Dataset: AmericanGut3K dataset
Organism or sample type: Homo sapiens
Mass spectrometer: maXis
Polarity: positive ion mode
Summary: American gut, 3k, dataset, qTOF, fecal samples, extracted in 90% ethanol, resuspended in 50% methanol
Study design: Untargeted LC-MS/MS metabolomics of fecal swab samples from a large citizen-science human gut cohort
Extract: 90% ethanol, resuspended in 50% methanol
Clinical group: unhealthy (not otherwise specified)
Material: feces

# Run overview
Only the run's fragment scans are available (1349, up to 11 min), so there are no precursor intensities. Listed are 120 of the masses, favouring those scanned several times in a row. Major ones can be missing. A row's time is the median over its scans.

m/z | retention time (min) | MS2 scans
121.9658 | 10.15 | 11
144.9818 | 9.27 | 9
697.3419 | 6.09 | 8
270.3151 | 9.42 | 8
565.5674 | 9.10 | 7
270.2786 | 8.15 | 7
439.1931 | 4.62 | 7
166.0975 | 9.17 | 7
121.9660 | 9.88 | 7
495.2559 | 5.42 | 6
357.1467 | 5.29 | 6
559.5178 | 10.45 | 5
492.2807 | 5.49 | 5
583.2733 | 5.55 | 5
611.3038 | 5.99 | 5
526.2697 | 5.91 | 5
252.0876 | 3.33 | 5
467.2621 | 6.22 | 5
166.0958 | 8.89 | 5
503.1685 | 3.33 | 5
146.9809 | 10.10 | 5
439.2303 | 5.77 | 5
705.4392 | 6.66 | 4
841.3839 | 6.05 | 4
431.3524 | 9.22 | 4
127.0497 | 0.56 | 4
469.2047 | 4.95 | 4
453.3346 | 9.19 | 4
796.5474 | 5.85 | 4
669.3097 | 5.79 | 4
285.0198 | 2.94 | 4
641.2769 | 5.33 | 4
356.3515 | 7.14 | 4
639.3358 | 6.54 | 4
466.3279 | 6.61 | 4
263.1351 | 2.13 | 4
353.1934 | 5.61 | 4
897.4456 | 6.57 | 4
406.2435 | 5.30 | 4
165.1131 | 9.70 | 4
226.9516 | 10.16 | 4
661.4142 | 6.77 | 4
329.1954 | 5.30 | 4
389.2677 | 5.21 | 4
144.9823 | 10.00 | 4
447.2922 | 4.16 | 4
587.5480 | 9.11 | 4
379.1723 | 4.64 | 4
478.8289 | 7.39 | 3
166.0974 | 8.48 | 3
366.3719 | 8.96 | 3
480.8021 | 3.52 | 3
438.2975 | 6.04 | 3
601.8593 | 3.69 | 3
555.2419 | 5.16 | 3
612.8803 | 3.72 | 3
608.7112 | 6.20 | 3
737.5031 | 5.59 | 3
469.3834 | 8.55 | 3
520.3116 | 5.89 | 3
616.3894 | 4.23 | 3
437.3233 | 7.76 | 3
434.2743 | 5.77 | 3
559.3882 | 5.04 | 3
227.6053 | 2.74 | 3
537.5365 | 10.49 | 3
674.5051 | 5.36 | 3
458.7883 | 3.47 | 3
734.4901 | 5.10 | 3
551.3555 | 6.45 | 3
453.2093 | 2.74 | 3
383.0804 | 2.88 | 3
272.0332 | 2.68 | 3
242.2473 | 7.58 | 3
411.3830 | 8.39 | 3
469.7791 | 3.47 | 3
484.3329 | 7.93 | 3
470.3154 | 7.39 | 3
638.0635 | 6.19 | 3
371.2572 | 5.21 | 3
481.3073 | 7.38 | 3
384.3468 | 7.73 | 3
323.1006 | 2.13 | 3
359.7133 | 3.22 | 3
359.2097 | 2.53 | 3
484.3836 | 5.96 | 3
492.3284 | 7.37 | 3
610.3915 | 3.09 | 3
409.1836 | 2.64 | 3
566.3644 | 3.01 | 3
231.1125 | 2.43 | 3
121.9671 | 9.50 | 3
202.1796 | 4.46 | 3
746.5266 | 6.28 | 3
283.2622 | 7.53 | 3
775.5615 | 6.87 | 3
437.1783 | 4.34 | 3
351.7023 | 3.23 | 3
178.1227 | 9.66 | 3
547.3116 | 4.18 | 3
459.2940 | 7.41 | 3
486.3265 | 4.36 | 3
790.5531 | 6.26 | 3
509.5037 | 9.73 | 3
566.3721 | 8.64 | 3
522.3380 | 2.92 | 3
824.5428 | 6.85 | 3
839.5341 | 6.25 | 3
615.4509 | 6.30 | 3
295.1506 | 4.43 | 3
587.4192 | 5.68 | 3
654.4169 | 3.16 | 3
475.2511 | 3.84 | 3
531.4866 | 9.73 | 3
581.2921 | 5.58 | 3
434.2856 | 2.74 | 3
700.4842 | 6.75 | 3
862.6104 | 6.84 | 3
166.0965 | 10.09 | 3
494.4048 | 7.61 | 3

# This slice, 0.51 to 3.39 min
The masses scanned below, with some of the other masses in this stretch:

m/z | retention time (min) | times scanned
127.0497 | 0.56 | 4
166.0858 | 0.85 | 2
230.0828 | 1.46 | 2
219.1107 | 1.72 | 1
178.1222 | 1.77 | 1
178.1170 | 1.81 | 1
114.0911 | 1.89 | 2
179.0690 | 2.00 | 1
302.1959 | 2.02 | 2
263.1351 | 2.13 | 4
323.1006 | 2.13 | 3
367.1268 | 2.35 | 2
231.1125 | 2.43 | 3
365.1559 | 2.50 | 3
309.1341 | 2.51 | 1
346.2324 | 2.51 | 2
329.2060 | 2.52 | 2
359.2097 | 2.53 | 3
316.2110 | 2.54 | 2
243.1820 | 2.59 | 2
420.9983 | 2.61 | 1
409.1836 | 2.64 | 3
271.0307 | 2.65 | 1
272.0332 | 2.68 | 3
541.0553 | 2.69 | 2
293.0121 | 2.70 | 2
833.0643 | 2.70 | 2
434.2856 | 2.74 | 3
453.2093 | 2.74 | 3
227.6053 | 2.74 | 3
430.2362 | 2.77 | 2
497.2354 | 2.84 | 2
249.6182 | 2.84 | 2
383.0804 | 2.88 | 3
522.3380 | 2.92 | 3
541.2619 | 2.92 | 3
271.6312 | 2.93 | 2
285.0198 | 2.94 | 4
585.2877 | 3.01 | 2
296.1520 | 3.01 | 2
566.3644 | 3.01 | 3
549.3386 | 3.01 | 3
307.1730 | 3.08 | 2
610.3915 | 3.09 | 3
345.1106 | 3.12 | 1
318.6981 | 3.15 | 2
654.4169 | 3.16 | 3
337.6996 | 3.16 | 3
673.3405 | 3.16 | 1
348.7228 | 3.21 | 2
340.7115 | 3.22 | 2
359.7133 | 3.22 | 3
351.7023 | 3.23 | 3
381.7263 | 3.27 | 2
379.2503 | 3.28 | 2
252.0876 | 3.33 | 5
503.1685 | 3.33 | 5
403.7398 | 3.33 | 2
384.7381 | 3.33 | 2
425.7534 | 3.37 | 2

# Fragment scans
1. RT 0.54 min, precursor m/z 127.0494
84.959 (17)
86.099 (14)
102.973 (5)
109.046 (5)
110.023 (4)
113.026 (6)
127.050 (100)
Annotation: Tentative composition C5H7N2O2+. This scan alone may not settle the call.

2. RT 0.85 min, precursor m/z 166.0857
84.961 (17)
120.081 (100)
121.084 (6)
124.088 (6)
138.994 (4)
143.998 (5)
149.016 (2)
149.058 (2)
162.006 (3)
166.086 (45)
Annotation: [M+H]+ of C9H11NO2, probably Phenylalanine, NC(Cc1ccccc1)C(=O)O. This scan alone may not settle the call. Confidence 0.81.
Fragment ions: m/z 120.081 C8H10N+ phenylalanine immonium | m/z 166.086 C9H12NO2+ (precursor)
Candidates for C9H11NO2 [M+H]+, with the chance of each: Phenylalanine, NC(Cc1ccccc1)C(=O)O 81% | other 19%

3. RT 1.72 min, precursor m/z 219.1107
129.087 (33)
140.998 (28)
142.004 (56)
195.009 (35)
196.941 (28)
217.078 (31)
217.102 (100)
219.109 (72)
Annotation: Tentative composition C10H16N2NaO2+. Another ion of the same compound would help confirm this.

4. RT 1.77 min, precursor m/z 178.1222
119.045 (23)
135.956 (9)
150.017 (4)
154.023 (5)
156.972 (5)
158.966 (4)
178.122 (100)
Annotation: Tentative composition C11H16NO+.

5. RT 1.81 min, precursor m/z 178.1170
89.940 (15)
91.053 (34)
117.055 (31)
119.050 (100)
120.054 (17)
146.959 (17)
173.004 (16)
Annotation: Fragments with one fitting formula: 117.055 C5H9O3+. Formula: undetermined. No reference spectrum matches.

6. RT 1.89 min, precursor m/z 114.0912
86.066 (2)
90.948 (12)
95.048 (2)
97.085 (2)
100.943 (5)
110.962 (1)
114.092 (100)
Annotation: Composition C6H12NO+; not identified further.

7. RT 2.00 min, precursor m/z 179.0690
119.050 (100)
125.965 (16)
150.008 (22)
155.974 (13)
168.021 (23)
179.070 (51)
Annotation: Tentative composition C10H11O3+. This scan alone may not settle the call. Confidence 0.76.
Fragment ions: m/z 119.050 C8H7O+ (C2H4O2 lost) | m/z 179.070 C10H11O3+ (precursor)

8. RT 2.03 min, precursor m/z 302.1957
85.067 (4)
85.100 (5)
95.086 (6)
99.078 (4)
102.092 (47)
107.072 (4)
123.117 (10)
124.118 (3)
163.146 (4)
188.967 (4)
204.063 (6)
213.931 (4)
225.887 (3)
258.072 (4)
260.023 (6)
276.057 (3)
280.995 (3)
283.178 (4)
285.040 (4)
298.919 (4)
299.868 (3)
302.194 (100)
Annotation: Likely formula C15H27NO5 ([M+H]+, ion C15H28NO5+). This scan alone may not settle the call. Confidence 0.90.
Fragment ions: m/z 95.086 C7H11+ | m/z 102.092 C5H12NO+ | m/z 123.117 C9H15+ | m/z 302.194 C15H28NO5+ (precursor)
Candidates for C15H27NO5 [M+H]+, with the chance of each: CC1(C)CC(OC(=O)CCC(=O)O)CC(C)(C)N1CCO 39% | CCON1C(C)(C)CC(OC(=O)CCC(=O)O)CC1(C)C 8% | CC(O)N1C(C)(C)CC(OC(=O)CCC(=O)O)CC1(C)C 4% | other 49%

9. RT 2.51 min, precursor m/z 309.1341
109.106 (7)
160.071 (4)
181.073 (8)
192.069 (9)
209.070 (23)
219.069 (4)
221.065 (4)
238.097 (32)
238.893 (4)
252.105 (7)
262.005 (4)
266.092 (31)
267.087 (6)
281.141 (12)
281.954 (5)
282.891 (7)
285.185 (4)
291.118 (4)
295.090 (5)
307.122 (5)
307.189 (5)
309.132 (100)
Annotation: Tentative composition C17H17N4O2+. Confidence 0.58.
Fragment ions: m/z 192.069 C13H8N2+• | m/z 209.070 C13H9N2O+ | m/z 238.097 C14H12N3O+ (C3H5NO lost) | m/z 266.092 C15H12N3O2+ (C2H5N lost) | m/z 267.087 C14H11N4O2+ (C3H6 lost) | m/z 281.141 C16H17N4O+ (CO lost) | m/z 309.132 C17H17N4O2+ (precursor)

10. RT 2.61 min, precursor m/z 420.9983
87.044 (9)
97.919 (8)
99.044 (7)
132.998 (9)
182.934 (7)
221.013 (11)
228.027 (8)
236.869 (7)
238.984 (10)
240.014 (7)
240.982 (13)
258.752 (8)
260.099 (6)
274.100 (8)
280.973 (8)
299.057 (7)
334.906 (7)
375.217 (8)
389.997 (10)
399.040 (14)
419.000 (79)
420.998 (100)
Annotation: Fragments with one fitting formula: 99.044 C5H7O2+, 87.044 C4H7O2+. Formula: undetermined. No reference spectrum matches.

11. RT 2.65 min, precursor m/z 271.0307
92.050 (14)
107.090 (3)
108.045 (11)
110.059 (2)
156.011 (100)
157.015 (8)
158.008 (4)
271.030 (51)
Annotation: Neutral formula C9H10N4O2S2 ([M+H]+); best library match sulfamethizole, SMILES Cc1nnc(NS(=O)(=O)c2ccc(N)cc2)s1. Class: Benzene and substituted derivatives.
Fragment ions: m/z 156.011 C6H6NO2S+ (piece *S(=O)(=O)c1ccc(N)cc1) | m/z 271.030 C9H11N4O2S2+ (precursor)

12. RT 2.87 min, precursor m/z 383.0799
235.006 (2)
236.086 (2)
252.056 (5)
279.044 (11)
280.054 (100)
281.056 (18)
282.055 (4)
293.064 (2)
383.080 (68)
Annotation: Tentative composition C18H17FKN2O4+. Another ion of the same compound would help confirm this. Confidence 0.56.
Fragment ions: m/z 279.044 C17H8FO3+ | m/z 280.054 C15H12FKNO+ | m/z 383.080 C18H17FKN2O4+ (precursor)

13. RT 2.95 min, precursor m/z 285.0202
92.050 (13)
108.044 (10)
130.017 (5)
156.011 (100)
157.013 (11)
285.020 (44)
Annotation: Sulfachloropyridazine, C10H9ClN4O2S, [M+H]+, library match (level 2). SMILES Nc1ccc(S(=O)(=O)Nc2ccc(Cl)nn2)cc1 Ambiguous: Sulfaclozine (Nc1ccc(S(=O)(=O)Nc2cncc(Cl)n2)cc1) fits too.
Fragment ions: m/z 108.044 C6H6NO+ | m/z 156.011 C6H6NO2S+ | m/z 285.020 C10H10ClN4O2S+ (precursor)

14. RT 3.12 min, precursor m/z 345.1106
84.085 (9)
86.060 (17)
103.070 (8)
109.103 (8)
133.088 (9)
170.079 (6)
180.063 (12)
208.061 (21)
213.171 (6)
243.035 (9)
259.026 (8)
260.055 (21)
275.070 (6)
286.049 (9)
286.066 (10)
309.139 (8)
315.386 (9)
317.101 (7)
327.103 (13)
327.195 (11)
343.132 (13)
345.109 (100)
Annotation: Fragments with one fitting formula: 86.060 C4H8NO+. Formula: undetermined. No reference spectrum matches.

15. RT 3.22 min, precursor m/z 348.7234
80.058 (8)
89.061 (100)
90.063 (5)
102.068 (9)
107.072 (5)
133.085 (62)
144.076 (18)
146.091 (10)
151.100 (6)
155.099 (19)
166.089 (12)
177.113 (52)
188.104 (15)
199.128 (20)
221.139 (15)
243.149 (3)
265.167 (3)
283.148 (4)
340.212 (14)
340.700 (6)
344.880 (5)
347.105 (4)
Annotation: Fragments with one fitting formula: 146.091 C5H12N3O2+, 144.076 C5H10N3O2+. Formula: undetermined. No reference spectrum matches.

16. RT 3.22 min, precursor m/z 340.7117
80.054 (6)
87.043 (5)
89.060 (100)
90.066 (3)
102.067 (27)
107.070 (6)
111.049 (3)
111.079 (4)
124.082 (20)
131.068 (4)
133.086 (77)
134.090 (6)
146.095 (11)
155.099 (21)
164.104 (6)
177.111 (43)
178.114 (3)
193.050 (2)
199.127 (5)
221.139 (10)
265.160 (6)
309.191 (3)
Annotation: Fragments with one fitting formula: 107.070 C4H11O3+, 89.060 C4H9O2+, 87.043 C4H7O2+. Possible markers: 89.060 (polyethylene glycol unit). Formula: undetermined. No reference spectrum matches.

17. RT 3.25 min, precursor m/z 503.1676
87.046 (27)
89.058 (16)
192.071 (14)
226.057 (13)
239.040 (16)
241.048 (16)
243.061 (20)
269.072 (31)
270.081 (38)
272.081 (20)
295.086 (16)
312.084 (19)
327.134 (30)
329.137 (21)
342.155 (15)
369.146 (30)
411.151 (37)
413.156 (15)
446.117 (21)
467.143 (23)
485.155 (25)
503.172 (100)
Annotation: Losses from the precursor: H2O to 485.155, C6H8O6 to 327.134. Fragments with one fitting formula: 89.058 C4H9O2+. Possible markers: 89.058 (polyethylene glycol unit). Formula: undetermined. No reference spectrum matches.

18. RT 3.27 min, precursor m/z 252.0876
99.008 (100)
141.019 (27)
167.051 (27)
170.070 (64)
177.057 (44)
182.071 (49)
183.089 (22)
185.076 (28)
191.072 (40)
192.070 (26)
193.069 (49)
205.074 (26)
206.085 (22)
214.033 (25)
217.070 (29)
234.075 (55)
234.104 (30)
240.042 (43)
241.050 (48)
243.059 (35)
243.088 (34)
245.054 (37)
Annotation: Tentative composition C12H14NO5+. This scan alone may not settle the call. Much of the strong signal is not assigned to this ion.

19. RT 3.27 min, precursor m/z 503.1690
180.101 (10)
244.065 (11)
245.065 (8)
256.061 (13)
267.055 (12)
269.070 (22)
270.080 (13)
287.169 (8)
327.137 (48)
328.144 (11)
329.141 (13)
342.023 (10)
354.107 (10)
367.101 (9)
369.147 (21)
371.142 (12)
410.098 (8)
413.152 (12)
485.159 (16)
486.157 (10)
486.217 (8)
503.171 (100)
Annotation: Tentative composition C24H28ClN4O6+. This scan alone may not settle the call. Confidence 0.80.
Fragment ions: m/z 180.101 C10H14NO2+ | m/z 244.065 C15H13ClO+• | m/z 256.061 C14H10NO4+ | m/z 270.080 C15H13ClN3+ | m/z 287.169 C12H23N4O4+ | m/z 354.107 C18H16N3O5+ | m/z 367.101 C18H15N4O5+ | m/z 371.142 C22H24ClO3+ | m/z 410.098 C17H19ClN4O6+• | m/z 413.152 C22H24ClN3O3+• | m/z 485.159 C24H26ClN4O5+ (H2O lost) | m/z 503.171 C24H28ClN4O6+ (precursor)
Candidates for C24H27ClN4O6 [M+H]+, with the chance of each: C[N+]1(C2OC(C(=O)[O-])C(O)C(O)C2O)CCN(C2=Nc3cc(Cl)ccc3Nc3ccccc32)CC1 13% | Clozapine glucuronide, CN1CCN(C2=Nc3cc(Cl)ccc3N(C3OC(C(=O)O)C(O)C(O)C3O)c3ccccc32)CC1 9% | other 78%

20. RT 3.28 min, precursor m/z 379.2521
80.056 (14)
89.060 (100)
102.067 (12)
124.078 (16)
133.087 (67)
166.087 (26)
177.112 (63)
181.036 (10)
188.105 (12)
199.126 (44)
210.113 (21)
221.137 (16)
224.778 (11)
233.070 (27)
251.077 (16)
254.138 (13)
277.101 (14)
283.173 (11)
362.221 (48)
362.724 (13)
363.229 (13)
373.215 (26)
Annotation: Fragments with one fitting formula: 133.087 C6H13O3+, 89.060 C4H9O2+. Possible markers: 133.087 (polyethylene glycol unit), 89.060 (polyethylene glycol unit). Formula: undetermined. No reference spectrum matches.

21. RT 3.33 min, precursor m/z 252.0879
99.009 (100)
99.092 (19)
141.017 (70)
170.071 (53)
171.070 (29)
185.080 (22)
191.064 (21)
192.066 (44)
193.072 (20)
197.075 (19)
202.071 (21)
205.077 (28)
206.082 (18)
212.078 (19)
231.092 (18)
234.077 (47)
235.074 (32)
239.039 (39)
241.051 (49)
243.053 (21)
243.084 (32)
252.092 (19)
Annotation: Tentative composition C12H14NO5+. This scan alone may not settle the call. Much of the strong signal is not assigned to this ion.

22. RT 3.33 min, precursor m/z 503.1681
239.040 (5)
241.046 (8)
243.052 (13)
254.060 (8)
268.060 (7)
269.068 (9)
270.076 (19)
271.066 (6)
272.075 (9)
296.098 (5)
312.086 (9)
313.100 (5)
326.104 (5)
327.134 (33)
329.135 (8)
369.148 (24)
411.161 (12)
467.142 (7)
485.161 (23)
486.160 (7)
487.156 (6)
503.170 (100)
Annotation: Tentative composition C24H28ClN4O6+. This scan alone may not settle the call. Confidence 0.80.
Fragment ions: m/z 239.040 C8H7N4O5+ | m/z 268.060 C15H10NO4+ | m/z 269.068 C12H14ClN2O3+ | m/z 270.076 C15H12NO4+ | m/z 271.066 C9H11N4O6+ | m/z 296.098 C10H19ClN3O5+ | m/z 312.086 C17H14NO5+ | m/z 313.100 C19H18ClO2+ | m/z 326.104 C18H17ClN3O+ | m/z 329.135 C14H22ClN4O3+ | m/z 503.170 C24H28ClN4O6+ (precursor)
Candidates for C24H27ClN4O6 [M+H]+, with the chance of each: C[N+]1(C2OC(C(=O)[O-])C(O)C(O)C2O)CCN(C2=Nc3cc(Cl)ccc3Nc3ccccc32)CC1 13% | Clozapine glucuronide, CN1CCN(C2=Nc3cc(Cl)ccc3N(C3OC(C(=O)O)C(O)C(O)C3O)c3ccccc32)CC1 9% | other 78%

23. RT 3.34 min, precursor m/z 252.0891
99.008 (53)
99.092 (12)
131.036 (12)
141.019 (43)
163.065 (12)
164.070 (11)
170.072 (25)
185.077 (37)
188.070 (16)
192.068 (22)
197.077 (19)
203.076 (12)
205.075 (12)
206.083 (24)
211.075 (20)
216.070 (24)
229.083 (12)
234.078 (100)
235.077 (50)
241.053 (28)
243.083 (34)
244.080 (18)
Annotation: Losses from the precursor: H2O to 234.078, CH2O2 to 206.083, C2H4O2 to 192.068. Fragments with one fitting formula: 99.092 C5H11N2+, 99.008 C4H3O3+. Formula: undetermined. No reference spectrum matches.

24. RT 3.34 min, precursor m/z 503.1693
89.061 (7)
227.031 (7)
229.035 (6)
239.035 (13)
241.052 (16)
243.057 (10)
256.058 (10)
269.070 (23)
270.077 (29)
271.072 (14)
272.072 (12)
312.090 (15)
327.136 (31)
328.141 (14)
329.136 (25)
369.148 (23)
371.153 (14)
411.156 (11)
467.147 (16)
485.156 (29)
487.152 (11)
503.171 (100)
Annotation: Tentative composition C24H28ClN4O6+. Confidence 0.82.
Fragment ions: m/z 243.057 C15H12ClO+ | m/z 256.058 C8H15ClNO6+ | m/z 312.090 C17H15ClN3O+ | m/z 327.136 C18H20ClN4+ | m/z 371.153 C21H24ClN2O2+ | m/z 467.147 C24H24ClN4O4+ (2 H2O lost) | m/z 485.156 C24H26ClN4O5+ (H2O lost) | m/z 487.152 C24H26ClN3O6+• | m/z 503.171 C24H28ClN4O6+ (precursor)
Candidates for C24H27ClN4O6 [M+H]+, with the chance of each: C[N+]1(C2OC(C(=O)[O-])C(O)C(O)C2O)CCN(C2=Nc3cc(Cl)ccc3Nc3ccccc32)CC1 18% | Clozapine glucuronide, CN1CCN(C2=Nc3cc(Cl)ccc3N(C3OC(C(=O)O)C(O)C(O)C3O)c3ccccc32)CC1 12% | other 70%

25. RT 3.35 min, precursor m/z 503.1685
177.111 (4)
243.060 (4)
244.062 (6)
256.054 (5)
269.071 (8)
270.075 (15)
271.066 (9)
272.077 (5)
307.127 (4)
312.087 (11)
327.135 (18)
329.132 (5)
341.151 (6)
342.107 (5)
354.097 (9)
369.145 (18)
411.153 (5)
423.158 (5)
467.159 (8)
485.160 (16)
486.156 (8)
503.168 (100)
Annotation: Tentative composition C24H28ClN4O6+. Confidence 0.58.
Fragment ions: m/z 243.060 C9H11N2O6+ | m/z 244.062 C13H11ClN3+ | m/z 271.066 C9H11N4O6+ | m/z 307.127 C15H19N2O5+ | m/z 342.107 C17H16N3O5+ | m/z 354.097 C19H16NO6+ | m/z 485.160 C24H26ClN4O5+ (H2O lost) | m/z 503.168 C24H28ClN4O6+ (precursor)
Candidates for C24H27ClN4O6 [M+H]+, with the chance of each: C[N+]1(C2OC(C(=O)[O-])C(O)C(O)C2O)CCN(C2=Nc3cc(Cl)ccc3Nc3ccccc32)CC1 14% | Clozapine glucuronide, CN1CCN(C2=Nc3cc(Cl)ccc3N(C3OC(C(=O)O)C(O)C(O)C3O)c3ccccc32)CC1 7% | other 79%

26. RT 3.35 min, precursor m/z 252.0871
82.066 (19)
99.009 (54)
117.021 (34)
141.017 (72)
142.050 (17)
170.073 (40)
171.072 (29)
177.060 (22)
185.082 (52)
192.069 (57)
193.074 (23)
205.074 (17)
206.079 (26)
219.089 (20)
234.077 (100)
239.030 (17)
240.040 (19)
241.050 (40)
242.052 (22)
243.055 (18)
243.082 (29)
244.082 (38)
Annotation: Tentative composition C12H14NO5+. This scan alone may not settle the call.

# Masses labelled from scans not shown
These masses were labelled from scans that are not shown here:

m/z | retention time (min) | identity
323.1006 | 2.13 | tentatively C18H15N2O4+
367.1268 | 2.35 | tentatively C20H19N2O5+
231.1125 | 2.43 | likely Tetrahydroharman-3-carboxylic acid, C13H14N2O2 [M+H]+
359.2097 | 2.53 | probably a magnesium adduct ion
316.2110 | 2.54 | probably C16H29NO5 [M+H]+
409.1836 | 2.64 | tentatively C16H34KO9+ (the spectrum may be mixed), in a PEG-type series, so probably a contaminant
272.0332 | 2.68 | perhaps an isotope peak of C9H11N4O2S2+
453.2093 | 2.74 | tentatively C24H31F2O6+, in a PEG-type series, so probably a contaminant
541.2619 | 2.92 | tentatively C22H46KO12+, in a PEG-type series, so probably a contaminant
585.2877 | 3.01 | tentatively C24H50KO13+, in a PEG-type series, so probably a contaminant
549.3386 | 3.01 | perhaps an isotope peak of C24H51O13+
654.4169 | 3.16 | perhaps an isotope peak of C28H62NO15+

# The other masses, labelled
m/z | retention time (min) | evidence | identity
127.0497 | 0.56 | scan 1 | tentatively C5H7N2O2+
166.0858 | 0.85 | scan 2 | likely Phenylalanine, C9H11NO2 [M+H]+
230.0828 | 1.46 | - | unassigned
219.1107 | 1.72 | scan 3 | tentatively C10H16N2NaO2+
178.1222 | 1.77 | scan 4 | tentatively C11H16NO+
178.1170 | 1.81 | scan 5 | unassigned
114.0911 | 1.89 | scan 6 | probably C6H12NO+
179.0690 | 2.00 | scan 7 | tentatively C10H11O3+
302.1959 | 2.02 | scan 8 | probably C15H27NO5 [M+H]+
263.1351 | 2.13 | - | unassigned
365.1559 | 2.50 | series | probably an ethoxylated polymer, in a series with steps of C2H4O
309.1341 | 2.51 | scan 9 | tentatively C17H17N4O2+
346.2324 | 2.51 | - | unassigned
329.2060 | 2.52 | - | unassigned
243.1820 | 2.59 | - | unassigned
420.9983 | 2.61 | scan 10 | unassigned
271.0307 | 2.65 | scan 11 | putatively sulfamethizole, C9H10N4O2S2 [M+H]+, often an added standard
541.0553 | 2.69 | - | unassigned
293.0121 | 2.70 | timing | probably [M+Na]+ of the molecule that gives 271.0307 (putatively sulfamethizole), often an added standard
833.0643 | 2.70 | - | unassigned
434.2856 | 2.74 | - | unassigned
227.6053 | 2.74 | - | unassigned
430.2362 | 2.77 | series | probably an ethoxylated polymer, in a series with steps of C2H4O
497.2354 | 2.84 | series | probably an ethoxylated polymer, in a series with steps of C2H4O
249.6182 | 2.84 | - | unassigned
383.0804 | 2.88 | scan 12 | tentatively C18H17FKN2O4+
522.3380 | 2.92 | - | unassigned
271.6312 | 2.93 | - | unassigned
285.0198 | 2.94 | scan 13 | putatively Sulfachloropyridazine or an isomer, C10H9ClN4O2S [M+H]+, often an added standard
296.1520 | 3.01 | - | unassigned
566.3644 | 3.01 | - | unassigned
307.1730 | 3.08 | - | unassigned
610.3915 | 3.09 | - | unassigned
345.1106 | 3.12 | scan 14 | unassigned
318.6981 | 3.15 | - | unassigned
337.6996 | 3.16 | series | probably an ethoxylated polymer, in a series with steps of C2H4O
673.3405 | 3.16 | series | probably an ethoxylated polymer, in a series with steps of C2H4O
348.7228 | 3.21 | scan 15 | unassigned
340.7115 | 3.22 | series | probably an ethoxylated polymer, in a series with steps of C2H4O
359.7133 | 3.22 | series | probably an ethoxylated polymer, in a series with steps of C2H4O
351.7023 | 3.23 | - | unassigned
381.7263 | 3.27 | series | probably an ethoxylated polymer, in a series with steps of C2H4O
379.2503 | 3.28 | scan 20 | unassigned
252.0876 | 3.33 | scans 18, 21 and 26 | tentatively C12H14NO5+ (the spectrum may be mixed)
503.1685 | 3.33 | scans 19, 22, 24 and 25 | tentatively C24H28ClN4O6+
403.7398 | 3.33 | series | probably an ethoxylated polymer, in a series with steps of C2H4O
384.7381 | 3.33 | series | probably an ethoxylated polymer, in a series with steps of C2H4O
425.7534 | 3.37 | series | probably an ethoxylated polymer, in a series with steps of C2H4O

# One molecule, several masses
- At 2.65 min, 2 masses probably come from one molecule, putatively sulfamethizole (C9H10N4O2S2), often an added standard: 271.0307 [M+H]+ and 293.0121 [M+Na]+.